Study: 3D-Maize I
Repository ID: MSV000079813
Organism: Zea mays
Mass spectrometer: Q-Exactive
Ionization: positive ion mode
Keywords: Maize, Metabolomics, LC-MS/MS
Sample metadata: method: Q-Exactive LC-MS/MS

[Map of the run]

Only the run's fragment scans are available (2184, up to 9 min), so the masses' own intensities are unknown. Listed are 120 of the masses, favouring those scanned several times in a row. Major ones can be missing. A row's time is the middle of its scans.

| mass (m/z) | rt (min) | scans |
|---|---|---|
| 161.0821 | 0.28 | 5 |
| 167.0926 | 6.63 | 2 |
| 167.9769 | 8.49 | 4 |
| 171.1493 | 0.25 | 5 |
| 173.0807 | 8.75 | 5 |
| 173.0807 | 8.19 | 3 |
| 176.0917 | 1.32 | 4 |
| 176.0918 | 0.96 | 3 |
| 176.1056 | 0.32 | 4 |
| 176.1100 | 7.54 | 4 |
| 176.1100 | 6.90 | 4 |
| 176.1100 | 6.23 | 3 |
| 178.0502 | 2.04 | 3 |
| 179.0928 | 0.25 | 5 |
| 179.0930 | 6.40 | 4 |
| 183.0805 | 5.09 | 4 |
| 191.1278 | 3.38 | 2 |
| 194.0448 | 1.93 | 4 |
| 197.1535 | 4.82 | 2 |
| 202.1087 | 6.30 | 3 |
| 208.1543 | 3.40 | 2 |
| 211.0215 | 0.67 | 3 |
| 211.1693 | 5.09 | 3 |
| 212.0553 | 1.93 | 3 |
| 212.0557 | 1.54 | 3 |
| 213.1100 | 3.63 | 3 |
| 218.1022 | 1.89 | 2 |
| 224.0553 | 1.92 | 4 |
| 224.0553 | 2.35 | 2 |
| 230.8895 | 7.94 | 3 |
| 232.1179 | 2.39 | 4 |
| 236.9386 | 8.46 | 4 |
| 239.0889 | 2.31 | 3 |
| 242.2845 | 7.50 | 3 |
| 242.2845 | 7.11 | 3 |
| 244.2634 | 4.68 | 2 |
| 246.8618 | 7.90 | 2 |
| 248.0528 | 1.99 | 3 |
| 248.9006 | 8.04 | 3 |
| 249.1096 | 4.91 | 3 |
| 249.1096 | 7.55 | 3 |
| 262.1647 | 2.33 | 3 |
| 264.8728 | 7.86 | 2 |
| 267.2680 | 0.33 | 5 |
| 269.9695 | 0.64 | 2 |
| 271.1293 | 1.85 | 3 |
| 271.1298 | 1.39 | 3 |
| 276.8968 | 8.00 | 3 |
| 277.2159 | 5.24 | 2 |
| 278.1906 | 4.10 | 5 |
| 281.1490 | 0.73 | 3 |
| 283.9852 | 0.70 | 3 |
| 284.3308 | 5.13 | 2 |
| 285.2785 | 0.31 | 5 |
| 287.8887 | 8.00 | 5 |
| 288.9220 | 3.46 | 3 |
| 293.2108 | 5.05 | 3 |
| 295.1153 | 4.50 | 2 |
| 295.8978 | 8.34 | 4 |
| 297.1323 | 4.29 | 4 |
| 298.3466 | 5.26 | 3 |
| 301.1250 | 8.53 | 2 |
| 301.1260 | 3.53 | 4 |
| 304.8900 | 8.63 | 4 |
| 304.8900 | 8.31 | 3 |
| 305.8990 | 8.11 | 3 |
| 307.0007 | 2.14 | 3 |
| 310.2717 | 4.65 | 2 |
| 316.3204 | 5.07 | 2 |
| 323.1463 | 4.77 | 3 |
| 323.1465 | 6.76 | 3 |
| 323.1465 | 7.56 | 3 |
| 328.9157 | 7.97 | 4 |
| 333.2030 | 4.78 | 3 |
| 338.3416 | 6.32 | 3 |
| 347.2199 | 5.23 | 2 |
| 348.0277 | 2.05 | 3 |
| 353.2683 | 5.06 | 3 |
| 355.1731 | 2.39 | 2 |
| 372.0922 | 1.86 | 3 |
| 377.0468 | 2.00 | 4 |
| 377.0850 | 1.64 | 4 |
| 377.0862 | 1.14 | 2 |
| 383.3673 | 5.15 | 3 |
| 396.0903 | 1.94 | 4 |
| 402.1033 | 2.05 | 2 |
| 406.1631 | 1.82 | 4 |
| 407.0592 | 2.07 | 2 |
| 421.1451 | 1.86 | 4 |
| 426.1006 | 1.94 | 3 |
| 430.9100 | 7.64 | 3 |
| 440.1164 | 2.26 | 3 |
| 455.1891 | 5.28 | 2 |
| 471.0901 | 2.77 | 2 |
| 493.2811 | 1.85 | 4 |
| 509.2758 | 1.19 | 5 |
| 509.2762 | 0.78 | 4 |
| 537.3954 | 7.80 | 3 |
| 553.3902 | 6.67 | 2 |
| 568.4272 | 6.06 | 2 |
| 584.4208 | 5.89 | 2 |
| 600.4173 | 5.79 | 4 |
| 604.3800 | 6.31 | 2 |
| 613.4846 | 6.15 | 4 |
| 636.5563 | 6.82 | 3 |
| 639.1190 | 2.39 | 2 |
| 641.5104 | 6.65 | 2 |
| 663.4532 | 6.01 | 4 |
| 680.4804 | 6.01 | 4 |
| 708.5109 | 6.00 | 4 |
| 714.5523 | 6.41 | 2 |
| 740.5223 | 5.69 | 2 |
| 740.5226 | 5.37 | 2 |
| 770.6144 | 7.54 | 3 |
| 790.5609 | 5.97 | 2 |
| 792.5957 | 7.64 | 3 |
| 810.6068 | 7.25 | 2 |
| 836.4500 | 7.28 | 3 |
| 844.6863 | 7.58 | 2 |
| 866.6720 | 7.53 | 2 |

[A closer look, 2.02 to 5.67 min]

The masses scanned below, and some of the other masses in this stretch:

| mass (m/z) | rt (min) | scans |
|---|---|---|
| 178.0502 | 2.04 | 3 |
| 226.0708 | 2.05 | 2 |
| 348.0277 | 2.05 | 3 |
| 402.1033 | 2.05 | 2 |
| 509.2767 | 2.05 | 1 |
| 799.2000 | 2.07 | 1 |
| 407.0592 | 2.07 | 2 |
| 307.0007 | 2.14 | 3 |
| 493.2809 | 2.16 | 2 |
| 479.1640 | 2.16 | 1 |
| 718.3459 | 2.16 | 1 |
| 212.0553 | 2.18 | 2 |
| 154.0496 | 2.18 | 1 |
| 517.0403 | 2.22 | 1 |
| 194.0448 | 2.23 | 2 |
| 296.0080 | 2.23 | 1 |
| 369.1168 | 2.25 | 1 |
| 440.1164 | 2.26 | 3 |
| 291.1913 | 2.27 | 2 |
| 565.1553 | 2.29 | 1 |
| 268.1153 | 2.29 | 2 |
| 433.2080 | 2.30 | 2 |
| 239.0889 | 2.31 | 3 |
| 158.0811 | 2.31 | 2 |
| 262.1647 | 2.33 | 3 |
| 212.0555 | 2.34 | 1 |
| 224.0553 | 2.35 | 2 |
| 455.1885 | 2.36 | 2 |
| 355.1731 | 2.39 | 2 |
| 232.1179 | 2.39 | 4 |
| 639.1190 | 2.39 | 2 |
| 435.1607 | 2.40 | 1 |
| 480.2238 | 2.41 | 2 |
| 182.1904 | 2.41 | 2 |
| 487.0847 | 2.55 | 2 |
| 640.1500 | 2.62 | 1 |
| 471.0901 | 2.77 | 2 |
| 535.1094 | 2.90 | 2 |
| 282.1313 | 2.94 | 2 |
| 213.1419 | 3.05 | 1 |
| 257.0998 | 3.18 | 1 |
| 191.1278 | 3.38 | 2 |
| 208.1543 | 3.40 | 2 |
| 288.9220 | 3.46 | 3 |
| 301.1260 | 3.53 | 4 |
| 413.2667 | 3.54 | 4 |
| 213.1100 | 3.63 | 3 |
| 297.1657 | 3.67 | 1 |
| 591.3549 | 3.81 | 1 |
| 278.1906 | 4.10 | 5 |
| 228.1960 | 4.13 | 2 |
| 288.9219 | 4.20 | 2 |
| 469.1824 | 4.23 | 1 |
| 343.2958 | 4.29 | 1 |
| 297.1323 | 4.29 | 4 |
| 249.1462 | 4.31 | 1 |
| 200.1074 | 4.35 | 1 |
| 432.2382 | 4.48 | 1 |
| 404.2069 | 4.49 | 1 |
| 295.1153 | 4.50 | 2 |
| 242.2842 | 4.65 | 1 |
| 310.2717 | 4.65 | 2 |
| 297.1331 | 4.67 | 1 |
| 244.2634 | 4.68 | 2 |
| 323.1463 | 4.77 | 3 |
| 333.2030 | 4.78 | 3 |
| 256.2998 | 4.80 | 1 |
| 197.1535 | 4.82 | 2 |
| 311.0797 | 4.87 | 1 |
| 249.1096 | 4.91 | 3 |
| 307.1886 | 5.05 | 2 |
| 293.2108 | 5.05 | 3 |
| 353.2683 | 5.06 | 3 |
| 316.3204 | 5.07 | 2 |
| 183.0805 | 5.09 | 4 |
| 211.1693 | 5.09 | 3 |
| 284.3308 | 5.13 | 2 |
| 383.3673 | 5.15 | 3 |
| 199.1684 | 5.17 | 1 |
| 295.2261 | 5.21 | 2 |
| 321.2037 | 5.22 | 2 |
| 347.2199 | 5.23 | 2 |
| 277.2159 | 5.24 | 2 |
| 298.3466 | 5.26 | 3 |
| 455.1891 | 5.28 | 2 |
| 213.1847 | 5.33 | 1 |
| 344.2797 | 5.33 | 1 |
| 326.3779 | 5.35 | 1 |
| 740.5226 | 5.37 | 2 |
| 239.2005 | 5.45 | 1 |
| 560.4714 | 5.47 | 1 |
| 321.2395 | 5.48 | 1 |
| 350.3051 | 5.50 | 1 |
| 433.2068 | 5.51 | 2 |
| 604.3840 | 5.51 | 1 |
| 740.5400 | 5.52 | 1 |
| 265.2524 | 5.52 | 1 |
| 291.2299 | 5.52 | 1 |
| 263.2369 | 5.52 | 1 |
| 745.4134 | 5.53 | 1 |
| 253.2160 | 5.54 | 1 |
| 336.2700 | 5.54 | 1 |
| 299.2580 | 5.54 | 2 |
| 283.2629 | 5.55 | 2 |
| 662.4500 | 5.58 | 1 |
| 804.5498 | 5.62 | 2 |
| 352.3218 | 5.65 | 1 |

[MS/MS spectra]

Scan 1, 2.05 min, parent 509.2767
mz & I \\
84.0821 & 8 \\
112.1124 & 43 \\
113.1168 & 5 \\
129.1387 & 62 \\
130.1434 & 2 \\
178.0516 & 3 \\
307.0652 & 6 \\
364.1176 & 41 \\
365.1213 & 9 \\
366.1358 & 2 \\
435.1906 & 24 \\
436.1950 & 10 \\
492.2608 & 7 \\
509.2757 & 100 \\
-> Fragments with one fitting formula: 129.1387 C7H17N2+, 112.1124 C7H14N+. Formula: undetermined. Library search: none.

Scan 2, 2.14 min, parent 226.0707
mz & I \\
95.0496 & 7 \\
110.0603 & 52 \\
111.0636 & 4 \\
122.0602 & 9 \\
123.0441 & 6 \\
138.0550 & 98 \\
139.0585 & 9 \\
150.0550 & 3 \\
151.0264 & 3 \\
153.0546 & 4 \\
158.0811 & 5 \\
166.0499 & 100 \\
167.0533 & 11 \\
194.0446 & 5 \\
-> Formula C10H11NO5, ion [M+H]+. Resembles HDMBOA (COc1ccc2c(c1)OC(O)C(=O)N2OC) but not peak for peak; possibly an isomer.
Peaks:
  166.0499 C8H8NO3+ (C2H4O2 lost)
  150.0550 C8H8NO2+ (C2H4O3 lost)
  138.0550 C7H8NO2+ (C3H4O3 lost)
  122.0602 C7H8NO+
  110.0603 C6H8NO+

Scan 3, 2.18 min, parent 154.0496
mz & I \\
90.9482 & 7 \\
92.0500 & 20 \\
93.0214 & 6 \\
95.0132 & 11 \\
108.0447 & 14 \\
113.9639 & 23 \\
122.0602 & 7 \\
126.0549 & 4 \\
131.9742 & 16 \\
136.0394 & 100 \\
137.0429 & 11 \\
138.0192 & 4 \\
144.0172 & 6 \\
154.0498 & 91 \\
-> Level 3: related to the [M+H]+ ion of 2,5-dihydroxybenzoic acid, O=C(O)c1cc(O)ccc1O, with +HN -O (-0.9840 Da). Likely C7H7NO3, observed as [M+H]+. The formula is firmer than the structure.
Peaks:
  154.0498 C7H8NO3+ precursor
  136.0394 C7H6NO2+ (H2O lost)
  126.0549 C6H8NO2+ (CO lost)
  108.0447 C6H6NO+ (CH2O2 lost)

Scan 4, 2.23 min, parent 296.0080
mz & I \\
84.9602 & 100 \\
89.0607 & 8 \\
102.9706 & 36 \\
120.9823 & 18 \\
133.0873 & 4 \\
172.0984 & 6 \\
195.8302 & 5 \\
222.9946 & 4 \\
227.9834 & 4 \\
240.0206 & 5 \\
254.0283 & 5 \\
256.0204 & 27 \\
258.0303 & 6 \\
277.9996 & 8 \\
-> Fragments with one fitting formula: 89.0607 C4H9O2+. Tentative formulas, best first: C10H12KNO5P+, score 0.39. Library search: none.

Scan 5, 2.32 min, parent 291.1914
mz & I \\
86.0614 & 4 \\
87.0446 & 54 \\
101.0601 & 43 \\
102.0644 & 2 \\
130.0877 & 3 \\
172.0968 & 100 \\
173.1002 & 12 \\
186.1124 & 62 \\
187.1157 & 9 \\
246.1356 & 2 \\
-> Tentative formulas, best first: C13H27N2O5+, score 0.81. If right, neutral C13H26N2O5, [M+H]+. If C13H27N2O5+: assigned ions: 186.1124 C9H16NO3+, 172.0968 C8H14NO3+, 101.0601 C5H9O2+, 87.0446 C4H7O2+. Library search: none.

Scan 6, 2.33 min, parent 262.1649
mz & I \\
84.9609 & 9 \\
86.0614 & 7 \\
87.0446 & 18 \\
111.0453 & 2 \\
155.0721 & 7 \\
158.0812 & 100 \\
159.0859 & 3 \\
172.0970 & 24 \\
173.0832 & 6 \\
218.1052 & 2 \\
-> Tentative composition C12H24NO5+.
Peaks:
  172.0970 C8H14NO3+ (C4H10O2 lost)
  158.0812 C7H12NO3+
  87.0446 C4H7O2+

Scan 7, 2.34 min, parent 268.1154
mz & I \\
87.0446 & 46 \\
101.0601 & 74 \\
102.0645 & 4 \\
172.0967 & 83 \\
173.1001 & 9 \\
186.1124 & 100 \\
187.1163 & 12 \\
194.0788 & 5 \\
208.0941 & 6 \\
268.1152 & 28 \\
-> Likely formula C11H19NO5 ([M+Na]+, ion C11H19NNaO5+). Another ion of the same compound would help confirm this.
Peaks:
  268.1152 C11H19NNaO5+ precursor
  208.0941 C9H15NNaO3+ (C2H4O2 lost)
  194.0788 C8H13NNaO3+ (C3H6O2 lost)
  186.1124 C9H16NO3+ (C2H3NaO2 lost)
  172.0967 C8H14NO3+ (C3H5NaO2 lost)
  101.0601 C5H9O2+
  87.0446 C4H7O2+

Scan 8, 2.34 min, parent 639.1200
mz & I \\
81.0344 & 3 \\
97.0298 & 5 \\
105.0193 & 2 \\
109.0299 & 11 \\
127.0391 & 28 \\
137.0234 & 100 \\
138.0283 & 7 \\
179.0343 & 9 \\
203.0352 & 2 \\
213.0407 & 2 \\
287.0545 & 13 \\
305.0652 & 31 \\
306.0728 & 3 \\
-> Tentative composition C27H27O18+.
Peaks:
  305.0652 C15H13O7+
  179.0343 C9H7O4+
  137.0234 C7H5O3+
  127.0391 C6H7O3+

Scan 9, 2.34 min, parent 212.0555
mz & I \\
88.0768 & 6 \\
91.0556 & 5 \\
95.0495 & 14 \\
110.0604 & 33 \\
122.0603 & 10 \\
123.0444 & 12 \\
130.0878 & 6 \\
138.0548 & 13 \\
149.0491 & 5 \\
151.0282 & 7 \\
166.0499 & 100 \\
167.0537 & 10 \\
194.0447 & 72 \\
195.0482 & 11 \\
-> Likely DIMBOA, COc1ccc2c(c1)OC(O)C(=O)N2O (C9H9NO5, [M+H]+). Likely class: Benzoxazines.
Peaks:
  194.0447 C9H8NO4+ (H2O lost)
  166.0499 C8H8NO3+ (CH2O2 lost)
  138.0548 C7H8NO2+ (C2H2O3 lost)
  123.0444 C7H7O2+ (C2H3NO3 lost)
  122.0603 C7H8NO+ (C2H2O4 lost)
  110.0604 C6H8NO+
  95.0495 C6H7O+
Structure candidates for C9H9NO5 [M+H]+, most likely first:
  79% DIMBOA, COc1ccc2c(c1)OC(O)C(=O)N2O
  21% not listed

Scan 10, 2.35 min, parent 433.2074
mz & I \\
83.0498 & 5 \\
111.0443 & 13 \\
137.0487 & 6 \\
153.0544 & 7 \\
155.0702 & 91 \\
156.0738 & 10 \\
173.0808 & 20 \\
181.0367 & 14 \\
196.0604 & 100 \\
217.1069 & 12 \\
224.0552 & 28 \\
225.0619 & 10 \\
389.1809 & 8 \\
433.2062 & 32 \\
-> Tentative composition C20H33O10+. Another ion of the same compound would help confirm this.

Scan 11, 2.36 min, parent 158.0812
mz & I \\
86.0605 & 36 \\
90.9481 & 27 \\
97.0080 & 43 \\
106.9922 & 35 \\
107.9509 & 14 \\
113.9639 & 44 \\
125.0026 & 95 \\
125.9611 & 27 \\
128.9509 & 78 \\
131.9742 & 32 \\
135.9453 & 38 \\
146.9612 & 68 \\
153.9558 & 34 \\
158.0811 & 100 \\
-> Ion formula C7H12NO3+; adduct and structure open. Another ion of the same compound would help confirm this. Some main peaks are unassigned, so the spectrum may be mixed.

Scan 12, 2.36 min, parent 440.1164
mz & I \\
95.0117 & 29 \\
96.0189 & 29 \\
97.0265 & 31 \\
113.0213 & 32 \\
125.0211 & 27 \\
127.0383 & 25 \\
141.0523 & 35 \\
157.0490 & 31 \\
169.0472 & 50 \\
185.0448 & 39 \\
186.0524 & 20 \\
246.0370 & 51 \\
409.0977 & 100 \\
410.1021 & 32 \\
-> Likely formula C17H23NO11 ([M+Na]+, ion C17H23NNaO11+).
Peaks:
  409.0977 C16H20NNaO10+•
  246.0370 C10H9NNaO5+
  186.0524 C9H9NNaO2+
  185.0448 C8H9O5+
  169.0472 C6H10NaO4+
  141.0523 C5H10NaO3+
  125.0211 C4H6NaO3+
  113.0213 C3H6NaO3+
  97.0265 C3H6NaO2+
Structure candidates for C17H23NO11 [M+Na]+, most likely first:
  44% HDM2BOA-glucoside, COc1ccc2c(c1OC)OC(OC1OC(CO)C(O)C(O)C1O)C(=O)N2OC
  56% not listed

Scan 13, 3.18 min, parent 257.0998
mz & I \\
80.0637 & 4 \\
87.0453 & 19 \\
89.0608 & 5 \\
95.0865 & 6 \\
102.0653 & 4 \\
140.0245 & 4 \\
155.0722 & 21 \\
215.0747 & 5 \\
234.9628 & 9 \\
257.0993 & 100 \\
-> Fragments with one fitting formula: 95.0865 C7H11+, 89.0608 C4H9O2+. Commonly read as 89.0608 (polyethylene glycol unit), though other structures fit. Formula: undetermined. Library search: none.

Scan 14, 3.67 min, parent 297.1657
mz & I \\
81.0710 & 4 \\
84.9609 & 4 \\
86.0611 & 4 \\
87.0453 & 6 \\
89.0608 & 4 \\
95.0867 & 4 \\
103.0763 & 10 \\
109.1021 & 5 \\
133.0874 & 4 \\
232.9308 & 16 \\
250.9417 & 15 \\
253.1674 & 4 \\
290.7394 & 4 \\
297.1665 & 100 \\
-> Fragments with one fitting formula: 109.1021 C8H13+, 103.0763 C5H11O2+, 95.0867 C7H11+, 89.0608 C4H9O2+, 86.0611 C4H8NO+. Commonly read as 89.0608 (polyethylene glycol unit), though other structures fit. Formula: undetermined. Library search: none.

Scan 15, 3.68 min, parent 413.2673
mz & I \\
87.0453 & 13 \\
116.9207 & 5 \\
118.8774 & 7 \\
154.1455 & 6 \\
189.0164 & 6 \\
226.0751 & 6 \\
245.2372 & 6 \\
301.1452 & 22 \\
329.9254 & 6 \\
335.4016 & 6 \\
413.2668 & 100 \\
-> Ion formula C24H38NaO4+; adduct and structure open. A better scan would help confirm this.

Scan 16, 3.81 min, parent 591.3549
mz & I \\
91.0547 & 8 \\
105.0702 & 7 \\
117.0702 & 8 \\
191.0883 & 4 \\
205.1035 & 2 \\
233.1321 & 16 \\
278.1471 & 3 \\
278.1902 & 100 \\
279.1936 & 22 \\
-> Fragments with one fitting formula: 117.0702 C9H9+, 105.0702 C8H9+, 91.0547 C7H7+. Formula: undetermined. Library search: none.

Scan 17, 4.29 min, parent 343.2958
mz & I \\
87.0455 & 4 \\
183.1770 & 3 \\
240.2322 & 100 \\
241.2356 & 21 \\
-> Ion formula C19H39N2O3+; adduct and structure open. Likely class: Carboxylic acids and derivatives.
Peaks:
  240.2322 C15H30NO+

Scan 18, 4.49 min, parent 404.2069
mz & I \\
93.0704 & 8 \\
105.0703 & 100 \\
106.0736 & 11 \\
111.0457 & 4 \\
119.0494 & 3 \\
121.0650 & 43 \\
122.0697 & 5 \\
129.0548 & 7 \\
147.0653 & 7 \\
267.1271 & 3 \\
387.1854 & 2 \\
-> Likely formula C22H26O6 ([M+NH4]+, ion C22H30NO6+).
Peaks:
  147.0653 C6H11O4+
  129.0548 C6H9O3+
  121.0650 C8H9O+
  105.0703 C8H9+
  93.0704 C7H9+
Structure candidates for C22H26O6 [M+NH4]+, most likely first:
  47% Cc1ccc(C2OC3COC(c4ccc(C)cc4)OC3C(C(O)CO)O2)cc1
  9% Cc1ccc(C2OCC(C(O)C(O)C3COC(c4ccc(C)cc4)O3)O2)cc1
  4% Cc1ccccc1C1OC2COC(c3ccccc3C)OC2C(C(O)CO)O1
  3% Cc1ccc(C2OCC(C3OC(c4ccc(C)cc4)OC3C(O)CO)O2)cc1
  37% not listed

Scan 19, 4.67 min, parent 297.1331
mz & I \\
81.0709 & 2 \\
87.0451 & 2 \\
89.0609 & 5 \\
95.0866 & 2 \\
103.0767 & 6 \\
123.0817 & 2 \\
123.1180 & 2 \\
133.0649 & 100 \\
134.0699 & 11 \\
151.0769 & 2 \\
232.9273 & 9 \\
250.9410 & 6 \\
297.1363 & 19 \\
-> Likely formula C15H20O6 ([M+H]+, ion C15H21O6+).
Peaks:
  297.1363 C15H21O6+ precursor
  133.0649 C9H9O+
  89.0609 C4H9O2+

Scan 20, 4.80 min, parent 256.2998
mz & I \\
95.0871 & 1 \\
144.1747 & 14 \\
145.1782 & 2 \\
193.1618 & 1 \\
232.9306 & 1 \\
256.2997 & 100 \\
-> Ion formula C17H38N+; adduct and structure open.
Peaks:
  256.2997 C17H38N+ precursor
  144.1747 C9H22N+

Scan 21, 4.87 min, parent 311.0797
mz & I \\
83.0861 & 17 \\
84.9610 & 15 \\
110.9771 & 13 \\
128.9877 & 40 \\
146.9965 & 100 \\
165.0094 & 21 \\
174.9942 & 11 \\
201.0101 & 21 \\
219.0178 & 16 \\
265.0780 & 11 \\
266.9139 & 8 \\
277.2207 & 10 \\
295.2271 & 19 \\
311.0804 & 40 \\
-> Fragments with one fitting formula: 83.0861 C6H11+. Formula: undetermined. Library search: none.

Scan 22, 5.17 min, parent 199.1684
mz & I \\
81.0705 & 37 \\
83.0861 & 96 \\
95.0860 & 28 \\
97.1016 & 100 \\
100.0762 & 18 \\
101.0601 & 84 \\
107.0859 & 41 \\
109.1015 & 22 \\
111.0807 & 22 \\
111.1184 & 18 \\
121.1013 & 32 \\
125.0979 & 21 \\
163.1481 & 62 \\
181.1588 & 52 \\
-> Ion formula C12H23O2+; adduct and structure open.
Peaks:
  181.1588 C12H21O+ (H2O lost)
  163.1481 C12H19+ (2 H2O lost)
  121.1013 C9H13+
  111.0807 C7H11O+ (C5H12O lost)
  109.1015 C8H13+ (C4H10O2 lost)
  107.0859 C8H11+
  101.0601 C5H9O2+ (C7H14 lost)
  97.1016 C7H13+
  95.0860 C7H11+
  83.0861 C6H11+
  81.0705 C6H9+

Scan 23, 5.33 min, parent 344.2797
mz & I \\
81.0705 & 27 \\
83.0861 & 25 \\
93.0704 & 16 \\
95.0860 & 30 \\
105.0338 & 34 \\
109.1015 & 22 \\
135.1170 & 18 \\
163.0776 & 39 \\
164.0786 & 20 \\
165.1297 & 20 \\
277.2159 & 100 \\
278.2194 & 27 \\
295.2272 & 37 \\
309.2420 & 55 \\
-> Likely formula C19H34O4 ([M+NH4]+, ion C19H38NO4+). Likely class: Fatty Acyls.
Peaks:
  309.2420 C19H33O3+ (H2O + NH3 lost)
  295.2272 C18H31O3+
  277.2159 C18H29O2+
  135.1170 C10H15+
  109.1015 C8H13+
  105.0338 C7H5O+
  95.0860 C7H11+
  93.0704 C7H9+
  83.0861 C6H11+
  81.0705 C6H9+

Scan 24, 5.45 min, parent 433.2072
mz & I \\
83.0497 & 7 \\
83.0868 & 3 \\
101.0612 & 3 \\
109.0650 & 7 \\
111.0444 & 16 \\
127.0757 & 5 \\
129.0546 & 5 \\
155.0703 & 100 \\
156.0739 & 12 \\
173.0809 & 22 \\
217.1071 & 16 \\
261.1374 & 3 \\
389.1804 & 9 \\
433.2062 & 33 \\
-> [M+H]+ of C20H32O10; best candidate, uncertain: 1,4,7,14,17,20-hexaoxacyclohexacosane-8,13,21,26-tetrone, O=C1CCCCC(=O)OCCOCCOC(=O)CCCCC(=O)OCCOCCO1.
Peaks:
  433.2062 C20H33O10+ precursor
  389.1804 C18H29O9+ (C2H4O lost)
  217.1071 C10H17O5+
  173.0809 C8H13O4+
  155.0703 C8H11O3+
  129.0546 C6H9O3+
  127.0757 C7H11O2+
  111.0444 C6H7O2+
  109.0650 C7H9O+
  83.0497 C5H7O+
Structure candidates for C20H32O10 [M+H]+, most likely first:
  67% 1,4,7,14,17,20-hexaoxacyclohexacosane-8,13,21,26-tetrone, O=C1CCCCC(=O)OCCOCCOC(=O)CCCCC(=O)OCCOCCO1
  33% not listed

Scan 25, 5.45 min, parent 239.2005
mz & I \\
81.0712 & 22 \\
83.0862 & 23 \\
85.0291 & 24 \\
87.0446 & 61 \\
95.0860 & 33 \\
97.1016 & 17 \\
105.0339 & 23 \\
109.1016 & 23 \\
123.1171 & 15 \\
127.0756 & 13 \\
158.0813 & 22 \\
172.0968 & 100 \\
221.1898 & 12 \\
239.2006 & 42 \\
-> Ion formula C15H27O2+; adduct and structure open.
Peaks:
  239.2006 C15H27O2+ precursor
  221.1898 C15H25O+ (H2O lost)
  127.0756 C7H11O2+
  123.1171 C9H15+
  109.1016 C8H13+
  97.1016 C7H13+
  95.0860 C7H11+
  87.0446 C4H7O2+
  85.0291 C4H5O2+
  83.0862 C6H11+

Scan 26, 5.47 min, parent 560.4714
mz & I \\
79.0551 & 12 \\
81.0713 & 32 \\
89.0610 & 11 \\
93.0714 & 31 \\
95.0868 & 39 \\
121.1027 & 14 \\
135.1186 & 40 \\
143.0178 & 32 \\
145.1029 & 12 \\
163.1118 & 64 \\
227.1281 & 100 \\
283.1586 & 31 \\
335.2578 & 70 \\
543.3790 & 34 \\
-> Fragments with one fitting formula: 79.0551 C6H7+. Formula: undetermined. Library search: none.

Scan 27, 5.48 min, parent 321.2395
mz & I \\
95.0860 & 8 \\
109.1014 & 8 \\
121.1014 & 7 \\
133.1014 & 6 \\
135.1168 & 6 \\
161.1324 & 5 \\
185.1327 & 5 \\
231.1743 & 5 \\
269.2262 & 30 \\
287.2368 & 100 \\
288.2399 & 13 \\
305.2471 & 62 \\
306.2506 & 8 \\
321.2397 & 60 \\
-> Tentative composition C18H34NaO3+.

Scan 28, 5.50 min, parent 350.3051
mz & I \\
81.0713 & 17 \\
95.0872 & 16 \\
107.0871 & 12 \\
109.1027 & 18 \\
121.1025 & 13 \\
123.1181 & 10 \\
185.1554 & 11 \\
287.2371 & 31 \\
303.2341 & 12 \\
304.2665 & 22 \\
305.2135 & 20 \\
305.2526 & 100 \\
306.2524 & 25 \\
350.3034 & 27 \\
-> Likely formula C22H36O2 ([M+NH4]+, ion C22H40NO2+).

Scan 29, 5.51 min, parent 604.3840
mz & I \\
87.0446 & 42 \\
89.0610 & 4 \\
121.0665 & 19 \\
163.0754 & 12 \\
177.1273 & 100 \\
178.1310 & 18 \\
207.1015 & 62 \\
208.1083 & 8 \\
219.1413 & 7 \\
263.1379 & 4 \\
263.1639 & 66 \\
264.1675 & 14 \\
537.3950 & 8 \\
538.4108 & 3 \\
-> Likely Cc1cc(CCC(=O)OCCOCCOCCOC(=O)CCc2cc(C)c(O)c(C(C)(C)C)c2)cc(C(C)(C)C)c1O (C34H50O8, [M+NH4]+).
Peaks:
  263.1639 C16H23O3+
  207.1015 C12H15O3+
  177.1273 C12H17O+
  163.0754 C10H11O2+
  87.0446 C4H7O2+
Structure candidates for C34H50O8 [M+NH4]+, most likely first:
  85% Cc1cc(CCC(=O)OCCOCCOCCOC(=O)CCc2cc(C)c(O)c(C(C)(C)C)c2)cc(C(C)(C)C)c1O
  15% not listed

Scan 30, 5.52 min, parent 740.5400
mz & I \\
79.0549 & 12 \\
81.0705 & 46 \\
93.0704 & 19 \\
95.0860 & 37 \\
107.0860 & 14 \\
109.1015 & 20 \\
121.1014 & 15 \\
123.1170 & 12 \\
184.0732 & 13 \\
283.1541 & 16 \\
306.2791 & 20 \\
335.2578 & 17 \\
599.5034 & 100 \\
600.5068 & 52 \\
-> Fragments with one fitting formula: 123.1170 C9H15+, 121.1014 C9H13+, 109.1015 C8H13+, 107.0860 C8H11+, 95.0860 C7H11+, 93.0704 C7H9+, 81.0705 C6H9+, 79.0549 C6H7+. Formula: undetermined. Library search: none.

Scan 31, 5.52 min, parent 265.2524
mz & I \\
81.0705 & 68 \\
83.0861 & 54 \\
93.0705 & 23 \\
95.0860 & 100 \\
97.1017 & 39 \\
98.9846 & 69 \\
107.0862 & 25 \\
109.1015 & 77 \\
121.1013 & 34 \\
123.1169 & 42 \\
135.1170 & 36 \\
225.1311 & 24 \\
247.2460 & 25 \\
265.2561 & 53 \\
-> Ion formula C18H33O+; adduct and structure open.
Peaks:
  265.2561 C18H33O+ precursor
  135.1170 C10H15+
  123.1169 C9H15+
  121.1013 C9H13+
  109.1015 C8H13+
  107.0862 C8H11+
  97.1017 C7H13+
  95.0860 C7H11+
  93.0705 C7H9+
  83.0861 C6H11+
  81.0705 C6H9+

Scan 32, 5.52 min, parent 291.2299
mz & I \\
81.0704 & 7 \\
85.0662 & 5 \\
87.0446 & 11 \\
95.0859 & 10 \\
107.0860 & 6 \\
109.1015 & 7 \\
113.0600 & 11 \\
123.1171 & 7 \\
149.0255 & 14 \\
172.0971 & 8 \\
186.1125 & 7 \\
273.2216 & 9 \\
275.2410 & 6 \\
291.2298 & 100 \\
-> Tentative composition C17H32NaO2+. Another ion of the same compound would help confirm this.

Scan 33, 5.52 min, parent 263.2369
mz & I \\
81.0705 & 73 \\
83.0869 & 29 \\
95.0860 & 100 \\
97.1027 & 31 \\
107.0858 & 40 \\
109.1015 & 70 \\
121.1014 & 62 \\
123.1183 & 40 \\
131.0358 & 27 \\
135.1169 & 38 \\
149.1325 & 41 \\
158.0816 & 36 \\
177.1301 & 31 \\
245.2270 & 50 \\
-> Losses from the precursor: H2O to 245.2270. Tentative formulas, best first: C18H31O+, score 0.93. If C18H31O+: assigned product ions: 245.2270 C18H29+, 149.1325 C11H17+, 135.1169 C10H15+, 121.1014 C9H13+, 109.1015 C8H13+, 107.0858 C8H11+, 95.0860 C7H11+, 81.0705 C6H9+. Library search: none.

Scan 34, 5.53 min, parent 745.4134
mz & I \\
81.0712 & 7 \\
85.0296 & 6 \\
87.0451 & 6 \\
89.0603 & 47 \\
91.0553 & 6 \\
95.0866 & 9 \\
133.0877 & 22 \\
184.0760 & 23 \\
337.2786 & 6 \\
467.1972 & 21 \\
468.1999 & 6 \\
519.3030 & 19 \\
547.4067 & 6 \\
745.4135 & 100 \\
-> Fragments with one fitting formula: 95.0866 C7H11+, 91.0553 C7H7+, 89.0603 C4H9O2+, 87.0451 C4H7O2+. Commonly read as 89.0603 (polyethylene glycol unit), though other structures fit. Formula: undetermined. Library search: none.

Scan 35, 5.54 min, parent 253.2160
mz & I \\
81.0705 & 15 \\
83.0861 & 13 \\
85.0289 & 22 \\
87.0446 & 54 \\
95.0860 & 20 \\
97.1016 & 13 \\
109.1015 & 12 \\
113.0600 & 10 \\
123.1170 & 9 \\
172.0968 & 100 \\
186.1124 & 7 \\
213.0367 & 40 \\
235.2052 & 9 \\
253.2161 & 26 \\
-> Ion formula C16H29O2+; adduct and structure open.
Peaks:
  253.2161 C16H29O2+ precursor
  123.1170 C9H15+
  113.0600 C6H9O2+
  109.1015 C8H13+
  97.1016 C7H13+
  95.0860 C7H11+
  87.0446 C4H7O2+
  85.0289 C4H5O2+
  83.0861 C6H11+
  81.0705 C6H9+

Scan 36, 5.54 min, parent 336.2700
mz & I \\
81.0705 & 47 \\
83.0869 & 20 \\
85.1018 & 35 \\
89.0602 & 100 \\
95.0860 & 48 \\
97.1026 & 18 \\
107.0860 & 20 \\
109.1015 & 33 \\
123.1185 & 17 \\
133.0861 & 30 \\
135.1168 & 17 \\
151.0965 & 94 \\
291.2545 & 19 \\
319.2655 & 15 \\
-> Fragments with one fitting formula: 135.1168 C10H15+, 109.1015 C8H13+, 107.0860 C8H11+, 95.0860 C7H11+, 89.0602 C4H9O2+, 85.1018 C6H13+, 81.0705 C6H9+. Commonly read as 89.0602 (polyethylene glycol unit), though other structures fit. Formula: undetermined. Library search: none.

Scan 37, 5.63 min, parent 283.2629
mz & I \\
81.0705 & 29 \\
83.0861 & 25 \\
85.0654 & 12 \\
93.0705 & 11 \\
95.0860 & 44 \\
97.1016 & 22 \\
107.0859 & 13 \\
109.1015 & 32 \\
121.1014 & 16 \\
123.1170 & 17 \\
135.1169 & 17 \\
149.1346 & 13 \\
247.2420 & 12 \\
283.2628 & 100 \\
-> C18H34O2, [M+H]+: FA 18:1 or an isomer (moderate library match).
Peaks:
  283.2628 C18H35O2+ precursor
  247.2420 C18H31+ (2 H2O lost)
  135.1169 C10H15+
  123.1170 C9H15+
  121.1014 C9H13+
  109.1015 C8H13+
  107.0859 C8H11+
  97.1016 C7H13+
  95.0860 C7H11+
  93.0705 C7H9+
  85.0654 C5H9O+
  83.0861 C6H11+
  81.0705 C6H9+

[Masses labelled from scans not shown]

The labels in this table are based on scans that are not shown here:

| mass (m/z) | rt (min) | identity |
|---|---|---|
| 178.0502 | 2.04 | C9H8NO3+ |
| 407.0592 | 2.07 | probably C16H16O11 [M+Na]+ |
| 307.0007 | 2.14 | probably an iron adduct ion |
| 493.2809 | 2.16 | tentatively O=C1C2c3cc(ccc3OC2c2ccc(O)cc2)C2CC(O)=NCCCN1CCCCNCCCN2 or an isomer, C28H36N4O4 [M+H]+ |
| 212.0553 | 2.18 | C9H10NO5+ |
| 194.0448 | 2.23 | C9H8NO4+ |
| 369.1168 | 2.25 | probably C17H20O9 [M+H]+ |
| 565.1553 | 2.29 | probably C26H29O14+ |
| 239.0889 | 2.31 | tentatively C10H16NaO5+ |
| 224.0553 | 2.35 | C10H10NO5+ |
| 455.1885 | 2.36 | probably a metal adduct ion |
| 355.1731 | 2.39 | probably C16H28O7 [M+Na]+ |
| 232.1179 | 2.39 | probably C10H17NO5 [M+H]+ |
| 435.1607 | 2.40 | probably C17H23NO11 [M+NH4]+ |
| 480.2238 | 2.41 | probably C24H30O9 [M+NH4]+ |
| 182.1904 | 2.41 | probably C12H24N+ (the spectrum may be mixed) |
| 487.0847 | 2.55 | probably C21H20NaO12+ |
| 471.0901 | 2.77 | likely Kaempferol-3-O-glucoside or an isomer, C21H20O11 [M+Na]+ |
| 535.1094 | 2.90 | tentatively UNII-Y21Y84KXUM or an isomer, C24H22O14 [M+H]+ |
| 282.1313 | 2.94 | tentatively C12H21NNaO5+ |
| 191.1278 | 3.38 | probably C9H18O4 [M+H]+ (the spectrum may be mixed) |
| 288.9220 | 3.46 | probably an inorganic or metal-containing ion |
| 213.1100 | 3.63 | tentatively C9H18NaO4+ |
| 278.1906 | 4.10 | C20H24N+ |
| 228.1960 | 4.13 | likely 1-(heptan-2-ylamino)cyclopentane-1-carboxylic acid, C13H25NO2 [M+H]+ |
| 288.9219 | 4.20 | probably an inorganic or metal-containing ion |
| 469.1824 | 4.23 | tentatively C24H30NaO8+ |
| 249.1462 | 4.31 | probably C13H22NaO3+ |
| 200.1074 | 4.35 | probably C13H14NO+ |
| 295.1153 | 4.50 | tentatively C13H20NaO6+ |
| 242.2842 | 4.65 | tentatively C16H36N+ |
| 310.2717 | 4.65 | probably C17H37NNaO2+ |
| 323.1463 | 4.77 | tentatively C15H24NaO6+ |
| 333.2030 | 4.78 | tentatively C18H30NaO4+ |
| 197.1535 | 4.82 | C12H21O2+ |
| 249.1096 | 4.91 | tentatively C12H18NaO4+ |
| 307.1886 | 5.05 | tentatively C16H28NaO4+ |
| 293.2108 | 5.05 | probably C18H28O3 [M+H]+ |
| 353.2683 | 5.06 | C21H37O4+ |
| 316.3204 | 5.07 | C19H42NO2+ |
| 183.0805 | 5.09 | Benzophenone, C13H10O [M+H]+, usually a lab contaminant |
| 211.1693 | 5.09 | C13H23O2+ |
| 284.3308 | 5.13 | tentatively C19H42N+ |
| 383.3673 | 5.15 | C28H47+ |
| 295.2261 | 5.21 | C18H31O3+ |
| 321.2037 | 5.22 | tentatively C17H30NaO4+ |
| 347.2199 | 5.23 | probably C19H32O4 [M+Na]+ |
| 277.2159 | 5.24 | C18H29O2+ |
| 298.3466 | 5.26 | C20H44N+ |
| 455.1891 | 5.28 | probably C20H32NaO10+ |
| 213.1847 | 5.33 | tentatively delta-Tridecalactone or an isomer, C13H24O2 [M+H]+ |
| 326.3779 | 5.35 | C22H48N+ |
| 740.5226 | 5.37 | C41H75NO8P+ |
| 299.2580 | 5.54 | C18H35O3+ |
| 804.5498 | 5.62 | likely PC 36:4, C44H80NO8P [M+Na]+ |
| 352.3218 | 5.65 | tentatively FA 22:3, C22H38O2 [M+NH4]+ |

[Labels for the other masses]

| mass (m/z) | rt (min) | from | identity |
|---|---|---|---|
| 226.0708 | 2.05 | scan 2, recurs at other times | tentatively HDMBOA or an isomer, C10H11NO5 [M+H]+ (perhaps background, or a peak's tail) |
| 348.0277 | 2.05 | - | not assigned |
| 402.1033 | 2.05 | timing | probably [M+NH4]+ of the molecule that gives 407.0592 (C16H16O11) |
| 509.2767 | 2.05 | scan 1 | not assigned |
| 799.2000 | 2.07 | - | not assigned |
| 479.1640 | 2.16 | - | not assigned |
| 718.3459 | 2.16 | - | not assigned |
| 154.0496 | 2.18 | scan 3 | probably C7H7NO3 [M+H]+ |
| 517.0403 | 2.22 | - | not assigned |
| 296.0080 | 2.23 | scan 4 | not assigned |
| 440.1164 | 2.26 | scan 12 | probably C17H23NO11 [M+Na]+ |
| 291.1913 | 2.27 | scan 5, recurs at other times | not assigned (perhaps background, or a peak's tail) |
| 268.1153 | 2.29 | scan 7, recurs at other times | probably C11H19NO5 [M+Na]+ (perhaps background, or a peak's tail) |
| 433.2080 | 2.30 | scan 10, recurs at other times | tentatively C20H33O10+ (perhaps background, or a peak's tail) |
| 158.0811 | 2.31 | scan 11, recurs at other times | probably C7H12NO3+ (the spectrum may be mixed) (perhaps background, or a peak's tail) |
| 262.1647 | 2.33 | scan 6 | tentatively C12H24NO5+ |
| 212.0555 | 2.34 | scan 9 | likely DIMBOA, C9H9NO5 [M+H]+ |
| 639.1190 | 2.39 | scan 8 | tentatively C27H27O18+ |
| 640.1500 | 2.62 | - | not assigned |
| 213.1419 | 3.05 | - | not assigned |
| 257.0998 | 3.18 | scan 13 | not assigned |
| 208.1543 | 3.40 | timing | probably [M+NH4]+ of the molecule that gives 191.1278 (C9H18O4) |
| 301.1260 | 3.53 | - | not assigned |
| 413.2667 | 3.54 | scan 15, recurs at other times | probably C24H38NaO4+ (perhaps background, or a peak's tail) |
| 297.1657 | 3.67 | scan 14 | not assigned |
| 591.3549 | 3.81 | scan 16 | not assigned |
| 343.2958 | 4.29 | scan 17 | C19H39N2O3+ |
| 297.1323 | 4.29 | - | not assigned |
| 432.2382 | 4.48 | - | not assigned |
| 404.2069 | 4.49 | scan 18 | probably C22H26O6 [M+NH4]+ |
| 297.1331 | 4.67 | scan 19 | probably C15H20O6 [M+H]+ |
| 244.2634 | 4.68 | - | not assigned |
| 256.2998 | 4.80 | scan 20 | C17H38N+ |
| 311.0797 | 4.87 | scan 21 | not assigned |
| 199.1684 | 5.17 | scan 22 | C12H23O2+ |
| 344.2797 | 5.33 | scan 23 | probably C19H34O4 [M+NH4]+ |
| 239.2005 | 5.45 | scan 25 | C15H27O2+ |
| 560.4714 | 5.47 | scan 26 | not assigned |
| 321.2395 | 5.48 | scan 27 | tentatively C18H34NaO3+ |
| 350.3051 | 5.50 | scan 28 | probably C22H36O2 [M+NH4]+ |
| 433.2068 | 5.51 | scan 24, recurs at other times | tentatively 1,4,7,14,17,20-hexaoxacyclohexacosane-8,13,21,26-tetrone, C20H32O10 [M+H]+, usually a lab contaminant (perhaps background, or a peak's tail) |
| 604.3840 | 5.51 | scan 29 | likely Cc1cc(CCC(=O)OCCOCCOCCOC(=O)CCc2cc(C)c(O)c(C(C)(C)C)c2)cc(C(C)(C)C)c1O, C34H50O8 [M+NH4]+, usually a lab contaminant |
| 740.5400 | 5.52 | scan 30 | not assigned |
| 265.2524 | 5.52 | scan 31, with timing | probably [M+H-H2O]+ of the molecule that gives 283.2629 (tentatively FA 18:1 or an isomer) |
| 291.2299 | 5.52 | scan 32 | tentatively C17H32NaO2+ |
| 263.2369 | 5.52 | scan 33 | not assigned |
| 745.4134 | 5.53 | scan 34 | not assigned |
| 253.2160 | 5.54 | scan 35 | C16H29O2+ |
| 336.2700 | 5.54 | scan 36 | not assigned |
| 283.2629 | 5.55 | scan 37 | tentatively FA 18:1 or an isomer, C18H34O2 [M+H]+ |
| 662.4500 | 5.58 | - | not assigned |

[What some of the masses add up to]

- At 2.07 min, 2 masses probably come from one molecule, C16H16O11: 407.0592 [M+Na]+ and 402.1033 [M+NH4]+.
- At 3.38 min, 2 masses probably come from one molecule, C9H18O4: 191.1278 [M+H]+ and 208.1543 [M+NH4]+.
- At 5.55 min, 2 masses probably come from one molecule, tentatively FA 18:1 or an isomer (C18H34O2): 283.2629 [M+H]+ and 265.2524 [M+H-H2O]+.